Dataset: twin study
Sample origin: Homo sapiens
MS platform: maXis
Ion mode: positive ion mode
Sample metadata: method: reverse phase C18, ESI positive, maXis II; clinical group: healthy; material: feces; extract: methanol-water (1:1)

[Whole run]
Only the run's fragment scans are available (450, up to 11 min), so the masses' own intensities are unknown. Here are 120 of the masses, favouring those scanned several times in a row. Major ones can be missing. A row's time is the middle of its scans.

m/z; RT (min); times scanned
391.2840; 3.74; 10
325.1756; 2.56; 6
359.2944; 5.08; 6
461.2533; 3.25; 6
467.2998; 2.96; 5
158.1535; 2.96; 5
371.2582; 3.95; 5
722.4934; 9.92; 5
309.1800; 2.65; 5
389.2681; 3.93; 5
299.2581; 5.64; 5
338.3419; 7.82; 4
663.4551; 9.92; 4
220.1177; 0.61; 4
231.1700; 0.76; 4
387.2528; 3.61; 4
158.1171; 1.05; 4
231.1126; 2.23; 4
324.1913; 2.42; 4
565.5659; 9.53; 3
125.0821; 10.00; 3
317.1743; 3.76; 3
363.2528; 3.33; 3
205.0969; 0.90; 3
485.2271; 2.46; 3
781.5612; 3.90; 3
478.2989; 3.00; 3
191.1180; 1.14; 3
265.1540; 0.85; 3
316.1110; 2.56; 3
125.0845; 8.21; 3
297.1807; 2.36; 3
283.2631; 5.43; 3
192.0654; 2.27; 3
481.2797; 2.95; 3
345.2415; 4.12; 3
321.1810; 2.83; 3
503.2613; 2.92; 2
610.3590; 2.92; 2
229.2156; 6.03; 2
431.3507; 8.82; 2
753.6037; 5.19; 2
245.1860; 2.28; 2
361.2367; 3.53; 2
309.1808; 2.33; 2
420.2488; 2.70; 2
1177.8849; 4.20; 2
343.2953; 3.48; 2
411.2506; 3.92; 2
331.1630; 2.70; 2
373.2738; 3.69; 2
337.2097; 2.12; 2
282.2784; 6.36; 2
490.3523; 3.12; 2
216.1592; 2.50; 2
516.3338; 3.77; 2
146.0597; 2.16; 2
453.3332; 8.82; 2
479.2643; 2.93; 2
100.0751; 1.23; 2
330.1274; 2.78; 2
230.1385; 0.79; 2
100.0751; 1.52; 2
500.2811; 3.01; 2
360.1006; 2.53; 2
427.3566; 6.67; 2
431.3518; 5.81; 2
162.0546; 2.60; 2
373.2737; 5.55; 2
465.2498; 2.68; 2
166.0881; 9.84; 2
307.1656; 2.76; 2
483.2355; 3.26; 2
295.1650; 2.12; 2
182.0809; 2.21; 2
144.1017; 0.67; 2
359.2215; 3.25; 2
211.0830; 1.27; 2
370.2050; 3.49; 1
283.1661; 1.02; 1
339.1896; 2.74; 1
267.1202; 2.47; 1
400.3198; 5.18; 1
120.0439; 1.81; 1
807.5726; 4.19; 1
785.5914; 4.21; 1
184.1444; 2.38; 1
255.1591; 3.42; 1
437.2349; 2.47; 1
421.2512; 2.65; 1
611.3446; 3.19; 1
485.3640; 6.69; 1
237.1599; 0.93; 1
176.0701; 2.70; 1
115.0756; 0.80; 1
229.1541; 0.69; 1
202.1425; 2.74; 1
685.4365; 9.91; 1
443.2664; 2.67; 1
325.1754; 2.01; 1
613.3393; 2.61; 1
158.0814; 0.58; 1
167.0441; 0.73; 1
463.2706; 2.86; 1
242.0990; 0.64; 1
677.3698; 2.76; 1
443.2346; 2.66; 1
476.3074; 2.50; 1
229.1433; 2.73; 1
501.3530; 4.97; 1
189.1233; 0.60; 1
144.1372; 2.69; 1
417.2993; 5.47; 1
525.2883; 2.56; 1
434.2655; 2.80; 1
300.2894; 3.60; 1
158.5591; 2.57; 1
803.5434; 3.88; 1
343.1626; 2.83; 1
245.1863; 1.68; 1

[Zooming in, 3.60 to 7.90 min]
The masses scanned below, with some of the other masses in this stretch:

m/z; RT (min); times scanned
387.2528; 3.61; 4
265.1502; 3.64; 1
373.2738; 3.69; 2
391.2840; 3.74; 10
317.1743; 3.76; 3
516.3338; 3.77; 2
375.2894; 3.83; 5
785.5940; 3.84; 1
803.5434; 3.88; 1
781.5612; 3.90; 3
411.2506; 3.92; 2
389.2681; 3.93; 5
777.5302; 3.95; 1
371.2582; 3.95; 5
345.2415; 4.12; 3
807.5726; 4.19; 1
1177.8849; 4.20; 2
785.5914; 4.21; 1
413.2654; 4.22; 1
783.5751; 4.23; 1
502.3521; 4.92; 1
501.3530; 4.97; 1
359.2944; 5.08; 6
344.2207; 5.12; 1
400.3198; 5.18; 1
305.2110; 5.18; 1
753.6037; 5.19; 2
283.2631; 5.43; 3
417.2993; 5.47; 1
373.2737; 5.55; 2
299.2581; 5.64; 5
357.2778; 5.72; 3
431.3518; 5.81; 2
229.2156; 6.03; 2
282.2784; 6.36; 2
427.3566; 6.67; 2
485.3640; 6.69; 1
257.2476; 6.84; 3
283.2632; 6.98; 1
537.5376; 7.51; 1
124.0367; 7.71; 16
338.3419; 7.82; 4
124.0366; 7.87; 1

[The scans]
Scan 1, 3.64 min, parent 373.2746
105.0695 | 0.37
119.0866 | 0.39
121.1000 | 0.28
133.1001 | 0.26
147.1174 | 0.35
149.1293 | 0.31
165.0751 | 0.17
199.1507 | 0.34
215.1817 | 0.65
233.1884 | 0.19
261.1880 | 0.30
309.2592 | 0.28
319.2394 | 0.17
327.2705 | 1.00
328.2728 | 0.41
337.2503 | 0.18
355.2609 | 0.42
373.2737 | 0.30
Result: Composition C24H37O3+; not identified further. A better scan would help confirm this.

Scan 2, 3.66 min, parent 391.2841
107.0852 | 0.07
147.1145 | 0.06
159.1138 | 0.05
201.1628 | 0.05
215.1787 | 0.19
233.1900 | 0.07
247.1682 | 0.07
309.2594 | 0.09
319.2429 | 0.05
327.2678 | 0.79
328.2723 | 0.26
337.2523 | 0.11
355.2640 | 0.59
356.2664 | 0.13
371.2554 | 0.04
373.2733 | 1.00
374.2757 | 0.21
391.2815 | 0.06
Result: Tentatively 12-Ketolithocholic acid, CC(CCC(=O)O)C1CCC2C3CCC4CC(O)CCC4(C)C3CC(=O)C12C (C24H38O4, [M+H]+). Likely class: Steroids and steroid derivatives.
Chance of each structure for C24H38O4 [M+H]+:
- 12-Ketolithocholic acid, CC(CCC(=O)O)C1CCC2C3CCC4CC(O)CCC4(C)C3CC(=O)C12C: 57%
- CC(CCC(=O)O)C1CCC2C3CCC4CCCCC4(C)C3C(=O)C(O)C12C: 7%
- 3beta-Hydroxy-11-oxo-5beta-cholan-24-oic Acid, CC(CCC(=O)O)C1CCC2C3CCC4CC(O)CCC4(C)C3C(=O)CC12C: 4%
- 3a,7k-chenodeoxy-cholic-acid, CC(CCC(=O)O)C1CCC2C3C(=O)CC4CC(O)CCC4(C)C3CCC12C: 4%
- 7beta-Hydroxy-12-oxo-5beta-cholan-24-oic Acid, CC(CCC(=O)O)C1CCC2C3C(O)CC4CCCCC4(C)C3CC(=O)C12C: 4%
- other: 24%
Peaks:
- m/z 107.0852 C8H11+
- m/z 201.1628 C15H21+
- m/z 215.1787 C16H23+
- m/z 233.1900 C16H25O+
- m/z 247.1682 C16H23O2+
- m/z 319.2429 C24H31+
- m/z 327.2678 C23H35O+ (loss of CH2O2 + H2O)
- m/z 337.2523 C24H33O+ (loss of 3 H2O)
- m/z 355.2640 C24H35O2+ (loss of 2 H2O)
- m/z 373.2733 C24H37O3+ (loss of H2O)
- m/z 391.2815 precursor

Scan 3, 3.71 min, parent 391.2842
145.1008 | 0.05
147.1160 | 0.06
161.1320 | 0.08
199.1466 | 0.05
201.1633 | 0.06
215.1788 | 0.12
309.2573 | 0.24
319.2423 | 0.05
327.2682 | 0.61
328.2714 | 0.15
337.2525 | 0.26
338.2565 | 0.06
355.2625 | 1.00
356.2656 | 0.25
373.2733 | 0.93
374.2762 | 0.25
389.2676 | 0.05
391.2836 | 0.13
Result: Tentatively 12-Ketolithocholic acid, CC(CCC(=O)O)C1CCC2C3CCC4CC(O)CCC4(C)C3CC(=O)C12C (C24H38O4, [M+H]+). Likely class: Steroids and steroid derivatives.
Chance of each structure for C24H38O4 [M+H]+:
- 12-Ketolithocholic acid, CC(CCC(=O)O)C1CCC2C3CCC4CC(O)CCC4(C)C3CC(=O)C12C: 59%
- CC(CCC(=O)O)C1CCC2C3CCC4CCCCC4(C)C3C(=O)C(O)C12C: 7%
- 3beta-Hydroxy-11-oxo-5beta-cholan-24-oic Acid, CC(CCC(=O)O)C1CCC2C3CCC4CC(O)CCC4(C)C3C(=O)CC12C: 4%
- 3a,7k-chenodeoxy-cholic-acid, CC(CCC(=O)O)C1CCC2C3C(=O)CC4CC(O)CCC4(C)C3CCC12C: 4%
- 7beta-Hydroxy-12-oxo-5beta-cholan-24-oic Acid, CC(CCC(=O)O)C1CCC2C3C(O)CC4CCCCC4(C)C3CC(=O)C12C: 4%
- other: 22%
Peaks:
- m/z 145.1008 C11H13+
- m/z 147.1160 C11H15+
- m/z 161.1320 C12H17+
- m/z 199.1466 C15H19+
- m/z 201.1633 C15H21+
- m/z 215.1788 C16H23+
- m/z 309.2573 C23H33+
- m/z 319.2423 C24H31+
- m/z 327.2682 C23H35O+ (loss of CH2O2 + H2O)
- m/z 337.2525 C24H33O+ (loss of 3 H2O)
- m/z 355.2625 C24H35O2+ (loss of 2 H2O)
- m/z 373.2733 C24H37O3+ (loss of H2O)
- m/z 391.2836 precursor

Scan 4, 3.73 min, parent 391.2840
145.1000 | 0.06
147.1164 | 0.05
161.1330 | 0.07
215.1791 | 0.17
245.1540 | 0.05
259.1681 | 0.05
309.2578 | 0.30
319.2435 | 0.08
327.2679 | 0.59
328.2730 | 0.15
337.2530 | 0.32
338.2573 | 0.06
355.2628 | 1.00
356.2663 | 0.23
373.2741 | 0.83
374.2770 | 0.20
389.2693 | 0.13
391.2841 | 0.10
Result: Tentatively 12-Ketolithocholic acid, CC(CCC(=O)O)C1CCC2C3CCC4CC(O)CCC4(C)C3CC(=O)C12C (C24H38O4, [M+H]+). Likely class: Steroids and steroid derivatives.
Chance of each structure for C24H38O4 [M+H]+:
- 12-Ketolithocholic acid, CC(CCC(=O)O)C1CCC2C3CCC4CC(O)CCC4(C)C3CC(=O)C12C: 58%
- CC(CCC(=O)O)C1CCC2C3CCC4CCCCC4(C)C3C(=O)C(O)C12C: 7%
- 3beta-Hydroxy-11-oxo-5beta-cholan-24-oic Acid, CC(CCC(=O)O)C1CCC2C3CCC4CC(O)CCC4(C)C3C(=O)CC12C: 4%
- 3a,7k-chenodeoxy-cholic-acid, CC(CCC(=O)O)C1CCC2C3C(=O)CC4CC(O)CCC4(C)C3CCC12C: 4%
- 7beta-Hydroxy-12-oxo-5beta-cholan-24-oic Acid, CC(CCC(=O)O)C1CCC2C3C(O)CC4CCCCC4(C)C3CC(=O)C12C: 4%
- other: 23%
Peaks:
- m/z 145.1000 C11H13+
- m/z 147.1164 C11H15+
- m/z 215.1791 C16H23+
- m/z 245.1540 C16H21O2+
- m/z 259.1681 C17H23O2+
- m/z 309.2578 C23H33+
- m/z 327.2679 C23H35O+ (loss of CH2O2 + H2O)
- m/z 337.2530 C24H33O+ (loss of 3 H2O)
- m/z 355.2628 C24H35O2+ (loss of 2 H2O)
- m/z 373.2741 C24H37O3+ (loss of H2O)
- m/z 391.2841 precursor

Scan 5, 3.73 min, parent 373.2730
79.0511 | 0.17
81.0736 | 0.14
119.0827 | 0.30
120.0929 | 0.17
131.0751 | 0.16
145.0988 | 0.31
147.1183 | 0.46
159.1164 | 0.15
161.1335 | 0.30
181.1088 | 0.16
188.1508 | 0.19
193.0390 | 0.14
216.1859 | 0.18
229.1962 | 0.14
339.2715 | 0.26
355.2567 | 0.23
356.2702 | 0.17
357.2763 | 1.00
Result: Comes out with scan 2, and the two masses fit one molecule, C24H38O4, as [M+H]+ there and [M+H-H2O]+ here. That would make the ion C24H37O3+.

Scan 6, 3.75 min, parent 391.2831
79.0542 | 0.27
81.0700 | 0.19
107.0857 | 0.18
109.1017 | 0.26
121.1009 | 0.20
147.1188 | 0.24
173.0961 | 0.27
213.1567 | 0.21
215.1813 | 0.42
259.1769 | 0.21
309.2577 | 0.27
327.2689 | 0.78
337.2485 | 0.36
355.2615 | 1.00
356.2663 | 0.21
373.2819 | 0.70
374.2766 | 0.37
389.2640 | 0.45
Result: C24H39O4+; most likely C24H38O4 as [M+H]+. No structure assigned.

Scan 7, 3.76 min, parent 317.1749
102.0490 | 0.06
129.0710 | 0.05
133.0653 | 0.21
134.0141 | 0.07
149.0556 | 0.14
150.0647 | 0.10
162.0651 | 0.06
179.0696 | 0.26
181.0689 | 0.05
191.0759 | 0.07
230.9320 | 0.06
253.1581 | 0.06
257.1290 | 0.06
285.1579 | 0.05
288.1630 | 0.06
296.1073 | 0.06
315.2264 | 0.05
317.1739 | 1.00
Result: Tentative composition C19H25O4+.

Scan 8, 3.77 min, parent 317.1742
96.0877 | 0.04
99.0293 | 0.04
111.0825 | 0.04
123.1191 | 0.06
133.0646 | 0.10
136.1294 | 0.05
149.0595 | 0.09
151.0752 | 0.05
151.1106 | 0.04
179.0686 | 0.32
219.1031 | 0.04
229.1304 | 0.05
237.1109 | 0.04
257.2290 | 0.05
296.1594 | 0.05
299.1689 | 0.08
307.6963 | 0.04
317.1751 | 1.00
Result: Tentative composition C19H25O4+.

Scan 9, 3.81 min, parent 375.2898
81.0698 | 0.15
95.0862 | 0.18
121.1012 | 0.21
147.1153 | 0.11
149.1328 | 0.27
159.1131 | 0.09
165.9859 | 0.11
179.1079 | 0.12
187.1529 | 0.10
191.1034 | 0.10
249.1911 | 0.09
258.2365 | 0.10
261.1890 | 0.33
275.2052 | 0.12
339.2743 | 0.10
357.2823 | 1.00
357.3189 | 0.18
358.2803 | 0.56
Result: Composition C24H39O3+; not identified further.

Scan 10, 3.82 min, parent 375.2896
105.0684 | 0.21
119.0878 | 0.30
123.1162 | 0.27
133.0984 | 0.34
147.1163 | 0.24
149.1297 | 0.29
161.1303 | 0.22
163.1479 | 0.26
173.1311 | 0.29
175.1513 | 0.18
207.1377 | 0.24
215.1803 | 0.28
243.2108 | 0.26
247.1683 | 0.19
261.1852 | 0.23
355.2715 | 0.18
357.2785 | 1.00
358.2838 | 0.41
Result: Composition C24H39O3+; not identified further.

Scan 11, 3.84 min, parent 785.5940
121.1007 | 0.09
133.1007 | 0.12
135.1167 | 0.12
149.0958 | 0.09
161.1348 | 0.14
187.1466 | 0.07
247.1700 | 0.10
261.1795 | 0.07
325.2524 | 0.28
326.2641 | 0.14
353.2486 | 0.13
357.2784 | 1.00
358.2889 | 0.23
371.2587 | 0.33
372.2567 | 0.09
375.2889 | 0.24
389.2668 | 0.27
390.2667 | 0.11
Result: Composition C48H81O8+; not identified further. Likely class: Steroids and steroid derivatives.
Chance of each structure for C24H40O4 [2M+H]+:
- COC(=O)CC(C)C1CCC2C3C(O)CC4CC(O)CCC4(C)C3CCC12C: 9%
- COC(=O)CCCC1CCC2C3CCC4CC(O)CCC4(C)C3CC(O)C12C: 8%
- other: 83%
Peaks:
- m/z 121.1007 C9H13+
- m/z 133.1007 C10H13+
- m/z 135.1167 C10H15+
- m/z 149.0958 C10H13O+
- m/z 187.1466 C14H19+
- m/z 247.1700 C16H23O2+
- m/z 325.2524 C23H33O+
- m/z 357.2784 C24H37O2+
- m/z 371.2587 C24H35O3+
- m/z 375.2889 C24H39O3+
- m/z 389.2668 C24H37O4+

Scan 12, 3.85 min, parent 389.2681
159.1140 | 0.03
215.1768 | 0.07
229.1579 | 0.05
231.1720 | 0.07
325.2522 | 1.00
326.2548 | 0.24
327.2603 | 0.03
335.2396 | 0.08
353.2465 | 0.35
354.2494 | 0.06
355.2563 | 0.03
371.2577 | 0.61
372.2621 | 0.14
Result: Composition C24H37O4+; not identified further. A better scan would help confirm this.
Chance of each structure for C24H36O4 [M+H]+:
- 3,12-Diketocholanic acid, CC(CCC(=O)O)C1CCC2C3CCC4CC(=O)CCC4(C)C3CC(=O)C12C: 12%
- other: 88%
Peaks:
- m/z 229.1579 C16H21O+
- m/z 325.2522 C23H33O+ (loss of CH2O2 + H2O)
- m/z 353.2465 C24H33O2+ (loss of 2 H2O)
- m/z 371.2577 C24H35O3+ (loss of H2O)

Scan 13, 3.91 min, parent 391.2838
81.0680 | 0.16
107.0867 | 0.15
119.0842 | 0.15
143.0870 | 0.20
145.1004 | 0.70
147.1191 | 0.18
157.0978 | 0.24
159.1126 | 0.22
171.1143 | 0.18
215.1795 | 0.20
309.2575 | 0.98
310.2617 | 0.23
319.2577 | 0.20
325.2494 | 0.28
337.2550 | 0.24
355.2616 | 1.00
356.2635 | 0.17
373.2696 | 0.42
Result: Composition C24H39O4+; not identified further. A better scan would help confirm this.

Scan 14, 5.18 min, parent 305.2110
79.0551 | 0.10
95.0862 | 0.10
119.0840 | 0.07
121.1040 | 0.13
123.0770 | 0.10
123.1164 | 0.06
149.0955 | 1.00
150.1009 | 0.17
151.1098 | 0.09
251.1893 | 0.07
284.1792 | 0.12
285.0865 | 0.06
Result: C19H29O3+; most likely C19H28O3 as [M+H]+. No structure assigned. A better scan would help confirm this.
Peaks:
- m/z 119.0840 C9H11+
- m/z 123.1164 C9H15+
- m/z 149.0955 C10H13O+

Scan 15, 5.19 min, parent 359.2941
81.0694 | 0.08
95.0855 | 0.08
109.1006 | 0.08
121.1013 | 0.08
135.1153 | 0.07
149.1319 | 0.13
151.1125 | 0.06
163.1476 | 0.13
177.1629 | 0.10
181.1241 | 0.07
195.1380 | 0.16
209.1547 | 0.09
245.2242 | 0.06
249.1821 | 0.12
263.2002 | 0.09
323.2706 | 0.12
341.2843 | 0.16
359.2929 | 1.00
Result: Tentatively Lithocholic acid, CC(CCC(=O)O)C1CCC2C3CCC4CC(O)CCC4(C)C3CCC12C (C24H40O3, [M+H-H2O]+). Likely class: Steroids and steroid derivatives.
Chance of each structure for C24H40O3 [M+H-H2O]+:
- Lithocholic acid, CC(CCC(=O)O)C1CCC2C3CCC4CC(O)CCC4(C)C3CCC12C: 52%
- CC(CCC(=O)O)C1CCC2C3CCC4(O)CCCCC4(C)C3CCC12C: 4%
- CC(CCC(=O)O)C1CCC2C3CCC4CCCC(O)C4(C)C3CCC12C: 4%
- other: 40%
Peaks:
- m/z 81.0694 C6H9+
- m/z 95.0855 C7H11+
- m/z 109.1006 C8H13+
- m/z 121.1013 C9H13+
- m/z 135.1153 C10H15+
- m/z 149.1319 C11H17+
- m/z 163.1476 C12H19+
- m/z 177.1629 C13H21+
- m/z 195.1380 C12H19O2+
- m/z 245.2242 C18H29+
- m/z 263.2002 C17H27O2+ (loss of C7H12)
- m/z 323.2706 C24H35+ (loss of 2 H2O)
- m/z 341.2843 C24H37O+ (loss of H2O)
- m/z 359.2929 precursor

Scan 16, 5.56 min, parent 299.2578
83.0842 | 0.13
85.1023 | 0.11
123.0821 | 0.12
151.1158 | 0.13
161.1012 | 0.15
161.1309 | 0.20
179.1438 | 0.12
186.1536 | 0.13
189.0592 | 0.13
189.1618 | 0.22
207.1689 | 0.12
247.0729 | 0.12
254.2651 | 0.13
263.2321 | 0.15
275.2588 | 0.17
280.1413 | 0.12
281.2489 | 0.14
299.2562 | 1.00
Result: Composition C18H35O3+; not identified further. Much of the strong signal is not assigned to this ion.

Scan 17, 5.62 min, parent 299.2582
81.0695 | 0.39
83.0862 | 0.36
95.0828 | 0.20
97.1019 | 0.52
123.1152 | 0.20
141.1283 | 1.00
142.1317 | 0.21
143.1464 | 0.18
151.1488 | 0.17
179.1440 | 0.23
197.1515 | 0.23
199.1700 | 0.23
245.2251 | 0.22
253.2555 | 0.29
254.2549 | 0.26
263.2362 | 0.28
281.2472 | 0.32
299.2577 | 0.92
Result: Composition C18H35O3+; not identified further. A better scan would help confirm this.

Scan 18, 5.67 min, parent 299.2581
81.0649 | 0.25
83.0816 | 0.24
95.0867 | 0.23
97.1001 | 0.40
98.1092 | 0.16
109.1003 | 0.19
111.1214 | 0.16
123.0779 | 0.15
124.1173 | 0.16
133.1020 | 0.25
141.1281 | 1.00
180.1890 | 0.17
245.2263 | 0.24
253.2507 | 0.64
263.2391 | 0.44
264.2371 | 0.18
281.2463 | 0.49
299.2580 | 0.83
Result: Composition C18H35O3+; not identified further.

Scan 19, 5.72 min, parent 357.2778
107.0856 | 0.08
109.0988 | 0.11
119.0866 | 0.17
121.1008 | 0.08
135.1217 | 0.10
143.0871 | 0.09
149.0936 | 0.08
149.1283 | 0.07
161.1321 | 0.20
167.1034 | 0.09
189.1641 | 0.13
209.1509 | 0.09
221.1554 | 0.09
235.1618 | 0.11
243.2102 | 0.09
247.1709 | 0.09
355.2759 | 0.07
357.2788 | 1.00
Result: Composition C24H37O2+; not identified further.

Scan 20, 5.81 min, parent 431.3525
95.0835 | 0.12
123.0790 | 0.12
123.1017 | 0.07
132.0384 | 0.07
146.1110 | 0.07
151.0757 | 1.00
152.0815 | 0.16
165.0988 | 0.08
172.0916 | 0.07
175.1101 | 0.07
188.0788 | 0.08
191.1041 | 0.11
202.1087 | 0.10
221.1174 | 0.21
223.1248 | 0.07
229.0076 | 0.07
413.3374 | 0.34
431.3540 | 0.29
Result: Tentative composition C28H47O3+.
Peaks:
- m/z 123.0790 C8H11O+
- m/z 151.0757 C9H11O2+
- m/z 175.1101 C12H15O+
- m/z 221.1174 C13H17O3+
- m/z 413.3374 C28H45O2+ (loss of H2O)
- m/z 431.3540 precursor

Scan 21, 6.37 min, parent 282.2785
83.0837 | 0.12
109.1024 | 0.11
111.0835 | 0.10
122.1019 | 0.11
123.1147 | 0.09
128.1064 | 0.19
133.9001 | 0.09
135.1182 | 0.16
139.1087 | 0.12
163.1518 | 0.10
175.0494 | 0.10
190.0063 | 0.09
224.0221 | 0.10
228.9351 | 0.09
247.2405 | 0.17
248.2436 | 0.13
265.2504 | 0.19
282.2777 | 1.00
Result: Composition C18H36NO+; not identified further.

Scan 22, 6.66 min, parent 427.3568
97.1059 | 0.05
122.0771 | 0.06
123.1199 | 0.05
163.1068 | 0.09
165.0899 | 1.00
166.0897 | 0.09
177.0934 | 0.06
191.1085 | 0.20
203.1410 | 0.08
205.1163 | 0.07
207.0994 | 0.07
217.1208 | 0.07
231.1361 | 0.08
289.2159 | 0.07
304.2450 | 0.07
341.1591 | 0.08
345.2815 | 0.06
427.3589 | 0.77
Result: Ranked ion formulas (unconfirmed): C29H47O2+ 0.87. If C29H47O2+: fragments: 289.2159 C19H29O2+, 231.1361 C15H19O2+, 217.1208 C14H17O2+, 203.1410 C14H19O+, 165.0899 C10H13O2+.

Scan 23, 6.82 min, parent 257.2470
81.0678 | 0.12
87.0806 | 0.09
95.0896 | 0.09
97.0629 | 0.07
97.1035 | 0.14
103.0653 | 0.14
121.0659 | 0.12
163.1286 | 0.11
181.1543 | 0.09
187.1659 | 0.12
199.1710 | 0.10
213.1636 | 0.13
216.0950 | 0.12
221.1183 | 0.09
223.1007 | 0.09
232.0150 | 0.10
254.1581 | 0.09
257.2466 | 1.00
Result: Composition C16H33O2+; not identified further. A better scan would help confirm this.

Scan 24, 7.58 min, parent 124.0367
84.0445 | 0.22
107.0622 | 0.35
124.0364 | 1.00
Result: Tentative composition C4H7NNaO2+.

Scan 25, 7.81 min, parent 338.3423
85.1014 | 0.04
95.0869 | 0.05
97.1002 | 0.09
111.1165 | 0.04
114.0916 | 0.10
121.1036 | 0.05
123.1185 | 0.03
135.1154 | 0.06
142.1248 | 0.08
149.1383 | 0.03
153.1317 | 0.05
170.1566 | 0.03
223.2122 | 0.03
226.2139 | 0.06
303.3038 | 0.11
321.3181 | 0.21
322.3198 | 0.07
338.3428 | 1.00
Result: Composition C22H44NO+; not identified further.

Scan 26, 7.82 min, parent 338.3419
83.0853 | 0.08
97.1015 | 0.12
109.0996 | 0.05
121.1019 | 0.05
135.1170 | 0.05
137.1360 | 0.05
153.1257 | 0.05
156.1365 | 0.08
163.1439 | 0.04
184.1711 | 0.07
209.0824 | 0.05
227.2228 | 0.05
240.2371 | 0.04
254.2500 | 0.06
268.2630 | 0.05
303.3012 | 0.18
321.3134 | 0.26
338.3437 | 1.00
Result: Precursor loses NH3 to 321.3134. Fragments with one fitting formula: 135.1170 C10H15+, 97.1015 C7H13+, 83.0853 C6H11+.

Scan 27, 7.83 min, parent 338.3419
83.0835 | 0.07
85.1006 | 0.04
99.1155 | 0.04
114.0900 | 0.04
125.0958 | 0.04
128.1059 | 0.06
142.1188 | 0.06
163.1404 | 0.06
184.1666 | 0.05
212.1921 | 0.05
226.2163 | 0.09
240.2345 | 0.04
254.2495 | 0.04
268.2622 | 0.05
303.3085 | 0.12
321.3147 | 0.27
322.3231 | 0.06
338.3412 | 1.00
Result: Likely the lipid FA 22:1 amide (C22H43NO, [M+H]+).

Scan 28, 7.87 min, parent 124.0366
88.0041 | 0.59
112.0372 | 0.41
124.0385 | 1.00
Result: Tentative composition C4H7NNaO2+. A better scan would help confirm this.

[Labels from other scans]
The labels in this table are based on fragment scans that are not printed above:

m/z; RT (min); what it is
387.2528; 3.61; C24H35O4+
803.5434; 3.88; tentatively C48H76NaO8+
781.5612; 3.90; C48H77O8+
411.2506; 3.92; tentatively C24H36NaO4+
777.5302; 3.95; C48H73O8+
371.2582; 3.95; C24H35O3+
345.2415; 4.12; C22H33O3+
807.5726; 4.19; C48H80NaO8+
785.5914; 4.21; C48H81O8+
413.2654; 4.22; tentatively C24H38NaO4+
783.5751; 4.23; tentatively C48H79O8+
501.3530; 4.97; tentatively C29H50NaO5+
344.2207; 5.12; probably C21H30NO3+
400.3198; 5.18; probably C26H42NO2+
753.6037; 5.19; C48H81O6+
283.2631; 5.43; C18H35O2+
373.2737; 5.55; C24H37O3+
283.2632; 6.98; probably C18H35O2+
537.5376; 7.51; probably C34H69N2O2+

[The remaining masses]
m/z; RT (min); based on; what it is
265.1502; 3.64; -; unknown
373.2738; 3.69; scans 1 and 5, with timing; probably [M+H-H2O]+ of the molecule that gives 391.2840 (tentatively 12-Ketolithocholic acid)
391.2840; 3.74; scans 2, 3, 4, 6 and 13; tentatively 12-Ketolithocholic acid, C24H38O4 [M+H]+
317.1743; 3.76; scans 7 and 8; tentatively C19H25O4+
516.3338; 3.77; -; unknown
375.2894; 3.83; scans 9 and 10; probably C24H39O3+
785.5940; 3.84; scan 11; C48H81O8+
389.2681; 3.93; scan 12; probably C24H37O4+
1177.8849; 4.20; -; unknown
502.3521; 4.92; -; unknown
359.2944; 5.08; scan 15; tentatively Lithocholic acid, C24H40O3 [M+H-H2O]+
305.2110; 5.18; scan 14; probably C19H28O3 [M+H]+
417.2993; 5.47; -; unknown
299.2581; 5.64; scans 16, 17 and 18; probably C18H35O3+ (the spectrum may be mixed)
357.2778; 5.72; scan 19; probably C24H37O2+
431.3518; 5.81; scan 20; tentatively C28H47O3+
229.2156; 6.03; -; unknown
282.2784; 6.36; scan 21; probably C18H36NO+
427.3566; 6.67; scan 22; unknown
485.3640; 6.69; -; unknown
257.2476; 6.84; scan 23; probably C16H33O2+
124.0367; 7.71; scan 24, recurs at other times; tentatively C4H7NNaO2+ (perhaps background, or a peak's tail)
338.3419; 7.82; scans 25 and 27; likely FA 22:1 amide, C22H43NO [M+H]+, usually a lab contaminant
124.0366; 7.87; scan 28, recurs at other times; tentatively C4H7NNaO2+ (perhaps background, or a peak's tail)

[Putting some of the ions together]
- At 3.74 min, 2 masses probably come from one molecule, tentatively 12-Ketolithocholic acid (C24H38O4): 391.2840 [M+H]+ and 373.2738 [M+H-H2O]+.